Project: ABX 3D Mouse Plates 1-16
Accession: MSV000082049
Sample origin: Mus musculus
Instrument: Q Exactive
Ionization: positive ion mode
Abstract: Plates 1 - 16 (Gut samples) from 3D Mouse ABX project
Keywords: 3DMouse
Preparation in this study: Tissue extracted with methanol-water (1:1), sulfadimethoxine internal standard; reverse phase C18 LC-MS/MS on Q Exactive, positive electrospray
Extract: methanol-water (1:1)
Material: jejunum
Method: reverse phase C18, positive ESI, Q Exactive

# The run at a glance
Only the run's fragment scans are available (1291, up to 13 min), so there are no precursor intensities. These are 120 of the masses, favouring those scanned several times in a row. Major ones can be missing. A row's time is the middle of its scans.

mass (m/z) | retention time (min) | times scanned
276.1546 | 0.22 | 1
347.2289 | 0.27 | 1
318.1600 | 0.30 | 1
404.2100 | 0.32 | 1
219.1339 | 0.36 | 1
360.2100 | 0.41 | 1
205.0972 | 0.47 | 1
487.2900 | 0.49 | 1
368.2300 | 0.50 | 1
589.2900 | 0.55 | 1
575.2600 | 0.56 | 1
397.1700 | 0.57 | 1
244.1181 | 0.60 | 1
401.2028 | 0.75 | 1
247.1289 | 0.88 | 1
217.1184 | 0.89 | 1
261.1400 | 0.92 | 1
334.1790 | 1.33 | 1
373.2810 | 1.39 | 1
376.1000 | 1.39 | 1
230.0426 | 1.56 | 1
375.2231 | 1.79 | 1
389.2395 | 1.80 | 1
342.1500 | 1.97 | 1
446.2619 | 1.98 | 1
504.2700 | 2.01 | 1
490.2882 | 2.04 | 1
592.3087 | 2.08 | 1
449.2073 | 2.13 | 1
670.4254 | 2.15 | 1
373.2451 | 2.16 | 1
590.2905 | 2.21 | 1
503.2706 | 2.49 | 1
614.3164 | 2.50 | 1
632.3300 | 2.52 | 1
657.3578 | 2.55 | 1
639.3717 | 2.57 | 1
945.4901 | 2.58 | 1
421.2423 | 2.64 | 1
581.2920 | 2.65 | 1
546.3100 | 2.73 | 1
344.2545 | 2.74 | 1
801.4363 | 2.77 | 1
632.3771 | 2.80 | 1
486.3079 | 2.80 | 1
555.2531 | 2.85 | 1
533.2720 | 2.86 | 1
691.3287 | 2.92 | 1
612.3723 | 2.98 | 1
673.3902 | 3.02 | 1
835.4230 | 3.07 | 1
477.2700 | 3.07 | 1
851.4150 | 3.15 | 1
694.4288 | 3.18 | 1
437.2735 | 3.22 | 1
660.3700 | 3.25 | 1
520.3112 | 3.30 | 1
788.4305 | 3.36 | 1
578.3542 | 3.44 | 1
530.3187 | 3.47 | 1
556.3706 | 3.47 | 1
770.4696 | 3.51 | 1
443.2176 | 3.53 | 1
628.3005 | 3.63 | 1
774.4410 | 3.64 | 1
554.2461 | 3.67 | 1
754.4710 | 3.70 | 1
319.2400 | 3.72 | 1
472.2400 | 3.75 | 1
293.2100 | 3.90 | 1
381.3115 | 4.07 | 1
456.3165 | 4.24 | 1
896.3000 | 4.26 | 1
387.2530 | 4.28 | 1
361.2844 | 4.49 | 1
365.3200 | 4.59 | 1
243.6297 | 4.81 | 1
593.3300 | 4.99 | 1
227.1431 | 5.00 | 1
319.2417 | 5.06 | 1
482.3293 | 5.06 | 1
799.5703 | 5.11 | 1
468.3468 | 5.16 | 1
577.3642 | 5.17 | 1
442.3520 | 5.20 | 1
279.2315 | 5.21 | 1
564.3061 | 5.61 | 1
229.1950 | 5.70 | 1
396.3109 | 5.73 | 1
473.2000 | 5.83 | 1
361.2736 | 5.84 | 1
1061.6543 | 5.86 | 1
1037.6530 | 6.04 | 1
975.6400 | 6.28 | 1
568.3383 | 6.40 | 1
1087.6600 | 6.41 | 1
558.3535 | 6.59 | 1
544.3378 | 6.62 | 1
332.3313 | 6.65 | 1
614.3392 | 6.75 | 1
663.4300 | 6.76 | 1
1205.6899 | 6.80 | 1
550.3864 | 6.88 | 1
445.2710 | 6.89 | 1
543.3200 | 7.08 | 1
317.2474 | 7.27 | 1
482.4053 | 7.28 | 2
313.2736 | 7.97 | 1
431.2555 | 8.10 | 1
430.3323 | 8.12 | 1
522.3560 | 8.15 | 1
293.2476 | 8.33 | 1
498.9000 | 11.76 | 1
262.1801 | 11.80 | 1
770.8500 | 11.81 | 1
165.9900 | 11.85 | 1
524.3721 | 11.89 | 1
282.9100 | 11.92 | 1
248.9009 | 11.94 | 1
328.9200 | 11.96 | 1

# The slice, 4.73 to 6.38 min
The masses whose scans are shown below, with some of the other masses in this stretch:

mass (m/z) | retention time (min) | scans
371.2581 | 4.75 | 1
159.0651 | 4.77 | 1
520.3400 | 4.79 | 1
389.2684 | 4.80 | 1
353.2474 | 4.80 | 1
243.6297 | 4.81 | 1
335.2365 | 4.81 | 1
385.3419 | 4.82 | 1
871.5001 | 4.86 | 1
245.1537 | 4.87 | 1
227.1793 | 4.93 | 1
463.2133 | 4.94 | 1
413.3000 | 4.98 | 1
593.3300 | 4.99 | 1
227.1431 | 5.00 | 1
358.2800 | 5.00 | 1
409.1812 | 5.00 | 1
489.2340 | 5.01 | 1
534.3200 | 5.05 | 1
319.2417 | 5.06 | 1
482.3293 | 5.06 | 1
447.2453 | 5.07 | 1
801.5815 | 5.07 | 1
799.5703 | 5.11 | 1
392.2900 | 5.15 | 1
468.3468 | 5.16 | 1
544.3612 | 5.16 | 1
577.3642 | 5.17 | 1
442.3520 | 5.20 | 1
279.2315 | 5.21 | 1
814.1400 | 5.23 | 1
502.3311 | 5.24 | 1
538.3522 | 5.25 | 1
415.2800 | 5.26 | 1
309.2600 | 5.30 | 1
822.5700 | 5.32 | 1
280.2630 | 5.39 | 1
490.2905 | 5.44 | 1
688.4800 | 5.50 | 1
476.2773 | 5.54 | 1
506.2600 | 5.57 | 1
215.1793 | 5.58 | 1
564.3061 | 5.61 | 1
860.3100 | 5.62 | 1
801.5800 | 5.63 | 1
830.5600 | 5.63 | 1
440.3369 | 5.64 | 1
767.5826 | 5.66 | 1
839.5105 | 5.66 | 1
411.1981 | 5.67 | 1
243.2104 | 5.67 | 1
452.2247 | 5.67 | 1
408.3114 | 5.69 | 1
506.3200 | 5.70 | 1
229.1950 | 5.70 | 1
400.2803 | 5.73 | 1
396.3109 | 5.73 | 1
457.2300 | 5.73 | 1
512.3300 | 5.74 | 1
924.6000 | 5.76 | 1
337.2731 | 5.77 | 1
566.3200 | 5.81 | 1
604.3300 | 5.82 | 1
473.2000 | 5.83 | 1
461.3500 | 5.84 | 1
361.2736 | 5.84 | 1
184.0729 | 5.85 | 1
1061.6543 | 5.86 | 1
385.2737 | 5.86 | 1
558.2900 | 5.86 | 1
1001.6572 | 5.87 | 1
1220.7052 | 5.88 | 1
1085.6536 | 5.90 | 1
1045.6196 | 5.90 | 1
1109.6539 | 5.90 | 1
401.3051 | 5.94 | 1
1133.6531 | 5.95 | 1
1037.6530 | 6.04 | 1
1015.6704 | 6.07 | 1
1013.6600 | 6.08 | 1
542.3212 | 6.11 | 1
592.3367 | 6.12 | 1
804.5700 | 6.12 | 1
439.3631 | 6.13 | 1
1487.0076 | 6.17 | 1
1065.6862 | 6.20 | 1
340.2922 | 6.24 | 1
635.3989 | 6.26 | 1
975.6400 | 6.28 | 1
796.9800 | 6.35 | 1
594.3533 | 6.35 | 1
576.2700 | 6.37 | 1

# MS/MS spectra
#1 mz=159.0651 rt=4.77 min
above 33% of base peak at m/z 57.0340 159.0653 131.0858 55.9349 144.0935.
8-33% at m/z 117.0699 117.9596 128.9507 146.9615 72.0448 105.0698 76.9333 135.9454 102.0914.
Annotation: Likely formula C7H10O4 ([M+H]+, ion C7H11O4+).

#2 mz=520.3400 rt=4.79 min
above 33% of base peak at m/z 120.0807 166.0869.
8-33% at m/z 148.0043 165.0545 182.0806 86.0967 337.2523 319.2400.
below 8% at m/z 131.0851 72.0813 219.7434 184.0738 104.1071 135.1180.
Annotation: Ion formula probably C26H51NO7P+. The call may need more than this one scan.
Annotated peaks: 337.2523 = C24H33O+; 319.2400 = C17H36O3P+; 184.0738 = C5H15NO4P+; 182.0806 = C9H12NO3+; 166.0869 = C9H12NO2+; 165.0545 = C9H9O3+; 131.0851 = C10H11+; 120.0807 = C8H10N+; 104.1071 = C5H14NO+; 86.0967 = C5H12N+; 72.0813 = C4H10N+

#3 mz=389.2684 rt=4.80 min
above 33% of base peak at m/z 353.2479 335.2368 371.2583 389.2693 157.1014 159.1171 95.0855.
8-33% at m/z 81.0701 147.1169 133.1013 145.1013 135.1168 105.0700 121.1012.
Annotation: Likely formula C24H40O6 ([M+H-2H2O]+, ion C24H37O4+). Class: Steroids and steroid derivatives.
Possible structures (probability): 0.11 3beta,7alpha,12alpha-Trihydroxychol-5-en-24-oic Acid, CC(CCC(=O)O)C1CCC2C3C(O)C=C4CC(O)CCC4(C)C3CC(O)C12C as [M+H-H2O]+; 0.05 CC(CCC(=O)O)C1CCC2C3C(O)C(O)C4CC(O)CCC4(C)C3CC(O)C12C as [M+H-2H2O]+; 0.04 CC(CCC(=O)O)C1CCC2C3C(=O)C(O)C4CC(O)CCC4(C)C3CCC12C as [M+H-H2O]+; 0.80 not listed
Annotated peaks: 389.2693 = C24H37O4+ precursor; 371.2583 = C24H35O3+ (loss of H2O); 353.2479 = C24H33O2+ (loss of 2 H2O); 335.2368 = C24H31O+ (loss of 3 H2O); 159.1171 = C12H15+; 157.1014 = C12H13+; 147.1169 = C11H15+; 145.1013 = C11H13+; 135.1168 = C10H15+; 133.1013 = C10H13+; 121.1012 = C9H13+; 105.0700 = C8H9+; 95.0855 = C7H11+; 81.0701 = C6H9+

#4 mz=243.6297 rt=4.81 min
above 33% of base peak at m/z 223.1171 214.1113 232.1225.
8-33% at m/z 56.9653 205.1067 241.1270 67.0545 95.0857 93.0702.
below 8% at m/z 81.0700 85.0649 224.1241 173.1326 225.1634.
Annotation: Unknown.

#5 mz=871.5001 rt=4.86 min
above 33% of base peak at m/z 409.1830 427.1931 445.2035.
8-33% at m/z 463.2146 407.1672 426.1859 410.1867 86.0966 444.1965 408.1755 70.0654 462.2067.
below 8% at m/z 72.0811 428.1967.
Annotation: Low-mass fragments fit 86.0966 C5H12N+, 72.0811 C4H10N+, 70.0654 C4H8N+.

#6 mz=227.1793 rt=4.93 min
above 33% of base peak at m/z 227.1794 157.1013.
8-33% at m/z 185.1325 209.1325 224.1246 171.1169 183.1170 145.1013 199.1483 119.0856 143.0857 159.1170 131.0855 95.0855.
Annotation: Ion formula probably C17H23+.
Annotated peaks: 227.1794 = C17H23+ precursor; 199.1483 = C15H19+ (loss of C2H4); 185.1325 = C14H17+ (loss of C3H6); 183.1170 = C14H15+ (loss of C3H8); 171.1169 = C13H15+ (loss of C4H8); 159.1170 = C12H15+ (loss of C5H8); 157.1013 = C12H13+ (loss of C5H10); 145.1013 = C11H13+ (loss of C6H10); 143.0857 = C11H11+ (loss of C6H12); 131.0855 = C10H11+ (loss of C7H12); 119.0856 = C9H11+; 95.0855 = C7H11+

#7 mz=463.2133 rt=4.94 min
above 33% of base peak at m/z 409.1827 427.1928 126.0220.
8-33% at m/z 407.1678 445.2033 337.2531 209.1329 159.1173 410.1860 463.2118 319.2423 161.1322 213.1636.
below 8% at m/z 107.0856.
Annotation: Neutral losses: H2O to 445.2033, 2 H2O to 427.1928, 3 H2O to 409.1827. Low-mass fragments fit 161.1322 C12H17+, 159.1173 C12H15+, 107.0856 C8H11+.

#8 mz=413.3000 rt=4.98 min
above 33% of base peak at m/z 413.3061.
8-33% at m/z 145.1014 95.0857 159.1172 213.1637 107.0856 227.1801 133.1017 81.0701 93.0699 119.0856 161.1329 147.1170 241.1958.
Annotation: Candidate ion formulas, none certain: C22H41N2O5+, score 0.33. Low-mass fragments fit 161.1329 C12H17+, 159.1172 C12H15+, 147.1170 C11H15+, 145.1014 C11H13+, 133.1017 C10H13+, 119.0856 C9H11+, 107.0856 C8H11+, 95.0857 C7H11+, 93.0699 C7H9+, 81.0701 C6H9+.

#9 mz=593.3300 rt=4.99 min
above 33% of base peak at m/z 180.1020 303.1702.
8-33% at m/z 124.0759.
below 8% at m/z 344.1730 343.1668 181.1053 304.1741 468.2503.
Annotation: [M+H]+ of C33H44N4O6; best candidate, uncertain: Urobilinogen, CCC1=C(C)C(Cc2[nH]c(Cc3[nH]c(CC4NC(=O)C(C)=C4CC)c(C)c3CCC(=O)O)c(CCC(=O)O)c2C)NC1=O. Class: Tetrapyrroles and derivatives.
Possible structures for C33H44N4O6 [M+H]+ (probability): 0.70 Urobilinogen, CCC1=C(C)C(Cc2[nH]c(Cc3[nH]c(CC4NC(=O)C(C)=C4CC)c(C)c3CCC(=O)O)c(CCC(=O)O)c2C)NC1=O; 0.06 CCC1=C(C)C(Cc2[nH]c(Cc3[nH]c(CC4NC(=O)C(CC)=C4C)c(C)c3CCC(=O)O)c(CCC(=O)O)c2C)NC1=O; 0.24 not listed
Annotated peaks: 343.1668 = C19H23N2O4+; 303.1702 = C17H23N2O3+; 180.1020 = C10H14NO2+; 124.0759 = C7H10NO+

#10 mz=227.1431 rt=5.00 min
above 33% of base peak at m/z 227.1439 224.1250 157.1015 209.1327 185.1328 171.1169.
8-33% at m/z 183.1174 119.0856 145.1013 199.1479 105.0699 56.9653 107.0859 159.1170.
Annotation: Ion formula C16H19O+; adduct and structure open.
Annotated peaks: 227.1439 = C16H19O+ precursor; 209.1327 = C16H17+ (loss of H2O); 199.1479 = C15H19+ (loss of CO); 185.1328 = C14H17+ (loss of C2H2O); 183.1174 = C14H15+ (loss of C2H4O); 171.1169 = C13H15+ (loss of C3H4O); 159.1170 = C12H15+ (loss of C4H4O); 157.1015 = C12H13+ (loss of C4H6O); 145.1013 = C11H13+ (loss of C5H6O); 119.0856 = C9H11+; 107.0859 = C8H11+; 105.0699 = C8H9+

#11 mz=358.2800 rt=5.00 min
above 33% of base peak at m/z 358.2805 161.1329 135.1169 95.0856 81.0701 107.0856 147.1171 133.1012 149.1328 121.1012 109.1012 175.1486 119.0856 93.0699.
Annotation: Low-mass fragments fit 149.1328 C11H17+, 147.1171 C11H15+, 135.1169 C10H15+, 133.1012 C10H13+, 121.1012 C9H13+, 119.0856 C9H11+, 109.1012 C8H13+, 107.0856 C8H11+, 95.0856 C7H11+, 93.0699 C7H9+, 81.0701 C6H9+.

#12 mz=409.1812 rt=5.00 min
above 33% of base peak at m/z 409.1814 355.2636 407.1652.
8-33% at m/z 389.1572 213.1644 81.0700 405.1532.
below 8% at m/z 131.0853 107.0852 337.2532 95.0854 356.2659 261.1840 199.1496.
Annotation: Low-mass fragments fit 131.0853 C10H11+, 107.0852 C8H11+, 95.0854 C7H11+, 81.0700 C6H9+.

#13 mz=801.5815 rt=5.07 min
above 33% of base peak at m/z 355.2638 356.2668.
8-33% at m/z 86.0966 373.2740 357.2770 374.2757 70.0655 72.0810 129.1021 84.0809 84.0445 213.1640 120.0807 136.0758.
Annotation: Low-mass fragments fit 136.0758 C8H10NO+, 129.1021 C6H13N2O+, 120.0807 C8H10N+, 86.0966 C5H12N+, 84.0809 C5H10N+, 84.0445 C4H6NO+, 72.0810 C4H10N+, 70.0655 C4H8N+.

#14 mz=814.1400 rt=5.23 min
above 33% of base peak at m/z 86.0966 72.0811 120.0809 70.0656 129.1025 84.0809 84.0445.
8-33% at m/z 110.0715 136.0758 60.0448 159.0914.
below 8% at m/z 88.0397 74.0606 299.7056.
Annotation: Low-mass fragments fit 159.0914 C10H11N2+, 136.0758 C8H10NO+, 129.1025 C6H13N2O+, 120.0809 C8H10N+, 110.0715 C5H8N3+, 88.0397 C3H6NO2+, 86.0966 C5H12N+, 84.0809 C5H10N+, 84.0445 C4H6NO+, 74.0606 C3H8NO+, 72.0811 C4H10N+, 70.0656 C4H8N+, 60.0448 C2H6NO+.

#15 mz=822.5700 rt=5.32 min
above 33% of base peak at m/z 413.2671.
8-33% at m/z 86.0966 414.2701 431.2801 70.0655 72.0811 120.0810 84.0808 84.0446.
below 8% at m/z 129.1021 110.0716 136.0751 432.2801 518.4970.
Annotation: Low-mass fragments fit 120.0810 C8H10N+, 86.0966 C5H12N+, 84.0808 C5H10N+, 84.0446 C4H6NO+, 72.0811 C4H10N+, 70.0655 C4H8N+.

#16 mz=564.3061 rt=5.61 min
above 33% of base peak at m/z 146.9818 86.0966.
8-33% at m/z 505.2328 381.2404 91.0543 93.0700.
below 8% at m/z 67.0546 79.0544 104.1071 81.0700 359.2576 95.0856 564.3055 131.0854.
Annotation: Probably LPC 20:5, C28H48NO7P, as [M+Na]+.
Annotated peaks: 564.3055 = C28H48NNaO7P+ precursor; 505.2328 = C25H39NaO7P+ (loss of C3H9N); 359.2576 = C23H35O3+; 146.9818 = C2H5NaO4P+; 131.0854 = C10H11+; 104.1071 = C5H14NO+; 95.0856 = C7H11+; 93.0700 = C7H9+; 91.0543 = C7H7+; 86.0966 = C5H12N+; 81.0700 = C6H9+; 79.0544 = C6H7+; 67.0546 = C5H7+

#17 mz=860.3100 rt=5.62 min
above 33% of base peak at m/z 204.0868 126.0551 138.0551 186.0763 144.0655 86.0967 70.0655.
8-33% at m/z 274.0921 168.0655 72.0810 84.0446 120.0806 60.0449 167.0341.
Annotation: Tentatively CC(=O)NC1C(OCC2OC(O)C(NC(C)=O)C(OC3OC(COC4(C(=O)O)CC(O)C(NC(C)=O)C(C(O)C(O)CO)O4)C(O)C(O)C3O)C2O)OC(CO)C(O)C1O or a related isomer (C33H55N3O24, [M+H-H2O]+). Class: Organooxygen compounds.
Annotated peaks: 274.0921 = C11H16NO7+; 204.0868 = C8H14NO5+; 186.0763 = C8H12NO4+; 168.0655 = C8H10NO3+; 167.0341 = C8H7O4+; 144.0655 = C6H10NO3+; 138.0551 = C7H8NO2+; 126.0551 = C6H8NO2+; 120.0806 = C8H10N+; 86.0967 = C5H12N+; 84.0446 = C4H6NO+; 72.0810 = C4H10N+; 70.0655 = C4H8N+; 60.0449 = C2H6NO+

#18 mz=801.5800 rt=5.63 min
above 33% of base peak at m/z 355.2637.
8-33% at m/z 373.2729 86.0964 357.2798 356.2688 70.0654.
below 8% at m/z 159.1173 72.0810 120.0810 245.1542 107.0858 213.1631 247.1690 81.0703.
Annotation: Low-mass fragments fit 159.1173 C12H15+, 86.0964 C5H12N+, 70.0654 C4H8N+.

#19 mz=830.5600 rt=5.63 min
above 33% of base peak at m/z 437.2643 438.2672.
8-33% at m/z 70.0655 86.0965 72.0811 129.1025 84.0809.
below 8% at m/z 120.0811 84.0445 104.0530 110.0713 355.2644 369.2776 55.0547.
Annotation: Low-mass fragments fit 129.1025 C6H13N2O+, 120.0811 C8H10N+, 86.0965 C5H12N+, 84.0809 C5H10N+, 72.0811 C4H10N+, 70.0655 C4H8N+.

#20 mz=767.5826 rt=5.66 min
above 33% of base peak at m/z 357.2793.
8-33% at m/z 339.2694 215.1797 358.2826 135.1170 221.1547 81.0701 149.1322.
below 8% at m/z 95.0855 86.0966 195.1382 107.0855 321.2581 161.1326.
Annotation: Tentatively CC(CCC(=O)OC1CCC2(C)C(CCC3C2CC(O)C2(C)C(C(C)CCC(=O)O)CCC32)C1)C1CCC2C3CCC4CC(O)CCC4(C)C3CC(O)C12C or a related isomer (C48H78O7, [M+H]+). Class: Steroids and steroid derivatives.
Annotated peaks: 357.2793 = C24H37O2+; 339.2694 = C24H35O+; 321.2581 = C24H33+; 221.1547 = C14H21O2+; 215.1797 = C16H23+; 195.1382 = C12H19O2+; 161.1326 = C12H17+; 149.1322 = C11H17+; 135.1170 = C10H15+; 107.0855 = C8H11+; 95.0855 = C7H11+; 81.0701 = C6H9+

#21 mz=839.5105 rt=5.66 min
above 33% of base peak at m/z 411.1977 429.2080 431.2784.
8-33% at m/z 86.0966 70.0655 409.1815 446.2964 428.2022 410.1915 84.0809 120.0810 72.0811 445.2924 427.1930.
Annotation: Low-mass fragments fit 120.0810 C8H10N+, 86.0966 C5H12N+, 84.0809 C5H10N+, 72.0811 C4H10N+, 70.0655 C4H8N+.

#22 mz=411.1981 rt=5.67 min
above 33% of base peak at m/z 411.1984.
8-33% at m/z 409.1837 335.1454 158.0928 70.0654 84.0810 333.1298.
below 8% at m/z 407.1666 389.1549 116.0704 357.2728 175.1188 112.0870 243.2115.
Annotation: Low-mass fragments fit 158.0928 C6H12N3O2+, 116.0704 C5H10NO2+, 112.0870 C5H10N3+, 84.0810 C5H10N+, 70.0654 C4H8N+.

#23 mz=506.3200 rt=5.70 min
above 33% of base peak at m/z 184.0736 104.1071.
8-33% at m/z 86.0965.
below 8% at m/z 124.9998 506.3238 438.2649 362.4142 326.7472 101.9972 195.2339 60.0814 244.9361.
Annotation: Low-mass fragments fit 104.1071 C5H14NO+, 86.0965 C5H12N+.

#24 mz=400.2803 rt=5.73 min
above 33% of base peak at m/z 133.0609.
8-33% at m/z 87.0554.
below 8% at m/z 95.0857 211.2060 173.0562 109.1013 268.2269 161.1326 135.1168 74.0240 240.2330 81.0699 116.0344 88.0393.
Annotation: Tentatively CCCCCCCCCCCCCC(=O)NCC(=O)NC(CC(N)=O)C(=O)O or a related isomer (C20H37N3O5, [M+H]+). Class: Carboxylic acids and derivatives.
Annotated peaks: 268.2269 = C16H30NO2+; 240.2330 = C15H30NO+; 211.2060 = C14H27O+; 173.0562 = C6H9N2O4+; 161.1326 = C12H17+; 135.1168 = C10H15+; 133.0609 = C4H9N2O3+; 109.1013 = C8H13+; 95.0857 = C7H11+; 87.0554 = C3H7N2O+; 81.0699 = C6H9+; 74.0240 = C2H4NO2+

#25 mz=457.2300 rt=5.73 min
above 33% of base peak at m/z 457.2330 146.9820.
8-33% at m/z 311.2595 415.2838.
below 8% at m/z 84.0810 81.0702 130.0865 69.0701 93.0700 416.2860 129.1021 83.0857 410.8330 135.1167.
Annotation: Low-mass fragments fit 135.1167 C10H15+, 130.0865 C6H12NO2+, 129.1021 C6H13N2O+, 93.0700 C7H9+, 84.0810 C5H10N+, 83.0857 C6H11+, 81.0702 C6H9+, 69.0701 C5H9+.

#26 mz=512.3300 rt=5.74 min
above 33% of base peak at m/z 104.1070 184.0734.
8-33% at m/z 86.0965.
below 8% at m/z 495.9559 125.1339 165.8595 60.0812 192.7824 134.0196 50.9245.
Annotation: Low-mass fragments fit 104.1070 C5H14NO+, 86.0965 C5H12N+.

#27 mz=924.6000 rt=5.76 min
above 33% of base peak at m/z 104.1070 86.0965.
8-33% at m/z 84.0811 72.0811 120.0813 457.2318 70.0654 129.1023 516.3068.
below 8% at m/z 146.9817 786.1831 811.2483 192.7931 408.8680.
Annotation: Low-mass fragments fit 129.1023 C6H13N2O+, 120.0813 C8H10N+, 104.1070 C5H14NO+, 86.0965 C5H12N+, 84.0811 C5H10N+, 72.0811 C4H10N+, 70.0654 C4H8N+.

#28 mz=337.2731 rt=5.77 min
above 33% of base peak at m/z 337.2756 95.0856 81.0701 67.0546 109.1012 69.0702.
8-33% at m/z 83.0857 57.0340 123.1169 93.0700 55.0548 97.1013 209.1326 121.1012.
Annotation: Probably MG 18:2, C21H38O4, as [M+H-H2O]+.
Annotated peaks: 337.2756 = C21H37O3+ precursor; 123.1169 = C9H15+; 121.1012 = C9H13+; 109.1012 = C8H13+; 97.1013 = C7H13+; 95.0856 = C7H11+; 93.0700 = C7H9+; 83.0857 = C6H11+; 81.0701 = C6H9+; 69.0702 = C5H9+; 67.0546 = C5H7+; 57.0340 = C3H5O+; 55.0548 = C4H7+

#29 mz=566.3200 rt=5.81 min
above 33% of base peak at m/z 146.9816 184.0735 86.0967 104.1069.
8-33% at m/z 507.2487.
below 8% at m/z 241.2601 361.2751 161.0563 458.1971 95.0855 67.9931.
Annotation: Probably LPC 20:4, C28H50NO7P, as [M+Na]+. This scan alone may not settle the call.
Annotated peaks: 507.2487 = C25H41NaO7P+ (loss of C3H9N); 361.2751 = C23H37O3+; 146.9816 = C2H5NaO4P+; 104.1069 = C5H14NO+; 95.0855 = C7H11+; 86.0967 = C5H12N+

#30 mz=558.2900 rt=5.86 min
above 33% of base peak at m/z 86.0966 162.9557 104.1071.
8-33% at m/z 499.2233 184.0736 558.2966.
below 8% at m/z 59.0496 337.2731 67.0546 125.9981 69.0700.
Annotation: Low-mass fragments fit 104.1071 C5H14NO+, 86.0966 C5H12N+, 59.0496 C3H7O+.

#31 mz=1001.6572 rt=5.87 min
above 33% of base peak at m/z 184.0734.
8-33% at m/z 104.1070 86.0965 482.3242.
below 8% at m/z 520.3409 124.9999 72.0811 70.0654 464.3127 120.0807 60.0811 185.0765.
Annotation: Low-mass fragments fit 104.1070 C5H14NO+, 86.0965 C5H12N+.

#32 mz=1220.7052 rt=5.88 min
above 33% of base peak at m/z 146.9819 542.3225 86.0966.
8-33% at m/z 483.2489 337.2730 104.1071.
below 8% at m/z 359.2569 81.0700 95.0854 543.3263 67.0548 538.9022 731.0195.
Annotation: Low-mass fragments fit 104.1071 C5H14NO+, 86.0966 C5H12N+.

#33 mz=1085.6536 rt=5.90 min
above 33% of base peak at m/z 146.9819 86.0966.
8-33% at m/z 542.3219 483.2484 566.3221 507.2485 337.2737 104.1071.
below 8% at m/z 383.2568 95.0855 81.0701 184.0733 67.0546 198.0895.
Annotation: A weak lead: LPC 19:3, C27H50NO7P, [2M+Na]+. Another ion of the same compound would help confirm this.
Annotated peaks: 146.9819 = C2H5NaO4P+; 104.1071 = C5H14NO+; 95.0855 = C7H11+; 86.0966 = C5H12N+; 81.0701 = C6H9+

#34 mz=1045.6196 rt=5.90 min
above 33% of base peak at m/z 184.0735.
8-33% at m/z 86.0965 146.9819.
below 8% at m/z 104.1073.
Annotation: Low-mass fragments fit 104.1073 C5H14NO+, 86.0965 C5H12N+.

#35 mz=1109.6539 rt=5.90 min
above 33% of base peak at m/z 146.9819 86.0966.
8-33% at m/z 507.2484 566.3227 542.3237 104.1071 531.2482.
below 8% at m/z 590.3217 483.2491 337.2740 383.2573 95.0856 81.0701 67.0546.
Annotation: Ion formula probably C56H100N2NaO14P2+. Class: Glycerophospholipids.
Annotated peaks: 146.9819 = C2H5NaO4P+; 104.1071 = C5H14NO+; 95.0856 = C7H11+; 86.0966 = C5H12N+; 81.0701 = C6H9+; 67.0546 = C5H7+

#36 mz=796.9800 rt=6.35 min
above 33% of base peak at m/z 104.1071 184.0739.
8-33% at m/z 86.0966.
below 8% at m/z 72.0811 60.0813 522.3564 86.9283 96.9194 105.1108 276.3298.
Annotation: Low-mass fragments fit 104.1071 C5H14NO+, 86.0966 C5H12N+.

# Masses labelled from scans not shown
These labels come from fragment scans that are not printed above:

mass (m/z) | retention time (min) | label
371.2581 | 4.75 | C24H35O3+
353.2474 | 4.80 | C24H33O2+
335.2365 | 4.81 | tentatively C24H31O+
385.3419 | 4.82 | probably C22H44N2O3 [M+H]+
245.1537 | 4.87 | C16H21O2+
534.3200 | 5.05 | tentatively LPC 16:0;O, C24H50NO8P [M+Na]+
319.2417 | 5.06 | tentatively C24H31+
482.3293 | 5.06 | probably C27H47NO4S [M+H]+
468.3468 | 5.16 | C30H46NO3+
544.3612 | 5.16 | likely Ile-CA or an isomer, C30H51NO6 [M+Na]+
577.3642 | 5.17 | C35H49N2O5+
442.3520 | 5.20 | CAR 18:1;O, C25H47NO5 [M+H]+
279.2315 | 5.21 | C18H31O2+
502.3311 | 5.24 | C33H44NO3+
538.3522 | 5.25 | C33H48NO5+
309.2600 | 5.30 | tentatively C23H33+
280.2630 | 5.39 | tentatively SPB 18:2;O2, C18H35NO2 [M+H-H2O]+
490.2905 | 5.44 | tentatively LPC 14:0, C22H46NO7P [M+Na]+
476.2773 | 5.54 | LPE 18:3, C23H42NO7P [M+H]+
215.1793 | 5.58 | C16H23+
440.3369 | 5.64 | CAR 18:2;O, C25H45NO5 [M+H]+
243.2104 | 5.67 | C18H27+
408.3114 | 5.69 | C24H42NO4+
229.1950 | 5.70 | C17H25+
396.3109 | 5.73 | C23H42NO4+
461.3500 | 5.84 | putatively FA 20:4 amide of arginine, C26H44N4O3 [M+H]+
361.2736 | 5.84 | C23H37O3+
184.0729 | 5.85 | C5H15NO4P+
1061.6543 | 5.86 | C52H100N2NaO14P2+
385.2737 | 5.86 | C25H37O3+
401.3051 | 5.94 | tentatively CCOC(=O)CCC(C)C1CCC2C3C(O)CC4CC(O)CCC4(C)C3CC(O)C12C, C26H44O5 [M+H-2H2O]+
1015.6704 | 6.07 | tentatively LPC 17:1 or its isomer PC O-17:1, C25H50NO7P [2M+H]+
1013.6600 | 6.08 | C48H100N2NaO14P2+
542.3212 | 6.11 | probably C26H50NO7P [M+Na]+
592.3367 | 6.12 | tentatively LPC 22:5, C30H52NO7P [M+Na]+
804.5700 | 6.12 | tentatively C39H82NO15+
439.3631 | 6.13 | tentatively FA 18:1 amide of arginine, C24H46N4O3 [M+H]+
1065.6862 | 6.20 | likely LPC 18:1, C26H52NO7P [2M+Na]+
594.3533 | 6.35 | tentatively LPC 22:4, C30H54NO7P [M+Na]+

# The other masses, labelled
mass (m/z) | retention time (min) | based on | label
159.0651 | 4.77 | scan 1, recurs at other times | probably C7H10O4 [M+H]+ (perhaps background, or a peak's tail)
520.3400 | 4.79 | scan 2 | tentatively C26H51NO7P+
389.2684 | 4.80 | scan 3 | probably C24H40O6 [M+H-2H2O]+
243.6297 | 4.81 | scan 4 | no label
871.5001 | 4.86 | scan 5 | no label
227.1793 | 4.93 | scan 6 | tentatively C17H23+
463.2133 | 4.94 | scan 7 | no label
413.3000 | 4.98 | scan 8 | no label
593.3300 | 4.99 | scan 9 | tentatively Urobilinogen, C33H44N4O6 [M+H]+
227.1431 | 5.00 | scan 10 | C16H19O+
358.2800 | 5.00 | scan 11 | no label
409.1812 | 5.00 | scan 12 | no label
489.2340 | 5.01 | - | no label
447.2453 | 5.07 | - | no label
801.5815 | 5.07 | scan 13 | no label
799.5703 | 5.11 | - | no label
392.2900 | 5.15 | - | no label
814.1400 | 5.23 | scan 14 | no label
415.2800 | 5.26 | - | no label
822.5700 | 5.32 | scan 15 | no label
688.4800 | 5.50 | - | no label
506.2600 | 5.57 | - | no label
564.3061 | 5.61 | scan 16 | likely LPC 20:5, C28H48NO7P [M+Na]+
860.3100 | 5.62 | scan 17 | tentatively CC(=O)NC1C(OCC2OC(O)C(NC(C)=O)C(OC3OC(COC4(C(=O)O)CC(O)C(NC(C)=O)C(C(O)C(O)CO)O4)C(O)C(O)C3O)C2O)OC(CO)C(O)C1O or an isomer, C33H55N3O24 [M+H-H2O]+
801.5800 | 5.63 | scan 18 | no label
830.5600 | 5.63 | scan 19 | no label
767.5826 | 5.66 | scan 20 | tentatively CC(CCC(=O)OC1CCC2(C)C(CCC3C2CC(O)C2(C)C(C(C)CCC(=O)O)CCC32)C1)C1CCC2C3CCC4CC(O)CCC4(C)C3CC(O)C12C or an isomer, C48H78O7 [M+H]+
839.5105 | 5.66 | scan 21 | no label
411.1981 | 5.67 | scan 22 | no label
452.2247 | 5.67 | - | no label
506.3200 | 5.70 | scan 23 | no label
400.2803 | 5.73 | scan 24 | tentatively CCCCCCCCCCCCCC(=O)NCC(=O)NC(CC(N)=O)C(=O)O or an isomer, C20H37N3O5 [M+H]+
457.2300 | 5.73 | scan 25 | no label
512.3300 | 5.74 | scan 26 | no label
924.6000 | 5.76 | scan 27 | no label
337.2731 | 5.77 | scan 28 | likely MG 18:2, C21H38O4 [M+H-H2O]+
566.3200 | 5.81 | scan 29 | likely LPC 20:4, C28H50NO7P [M+Na]+
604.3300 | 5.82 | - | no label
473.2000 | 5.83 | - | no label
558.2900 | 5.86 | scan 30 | no label
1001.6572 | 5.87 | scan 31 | no label
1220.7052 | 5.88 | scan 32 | no label
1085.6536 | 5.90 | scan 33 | tentatively LPC 19:3, C27H50NO7P [2M+Na]+
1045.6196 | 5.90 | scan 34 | no label
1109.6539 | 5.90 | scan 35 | tentatively C56H100N2NaO14P2+
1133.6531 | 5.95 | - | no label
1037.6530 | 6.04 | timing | probably [2M+Na]+ of the molecule that gives 1015.6704 (tentatively LPC 17:1 or its isomer PC O-17:1)
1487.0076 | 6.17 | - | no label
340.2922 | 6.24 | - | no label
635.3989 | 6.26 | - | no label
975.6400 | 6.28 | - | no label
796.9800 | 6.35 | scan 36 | no label
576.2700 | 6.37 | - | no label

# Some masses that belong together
- At 6.07 min, 2 masses probably come from one molecule, tentatively LPC 17:1 or its isomer PC O-17:1 (C25H50NO7P): 1015.6704 [2M+H]+ and 1037.6530 [2M+Na]+.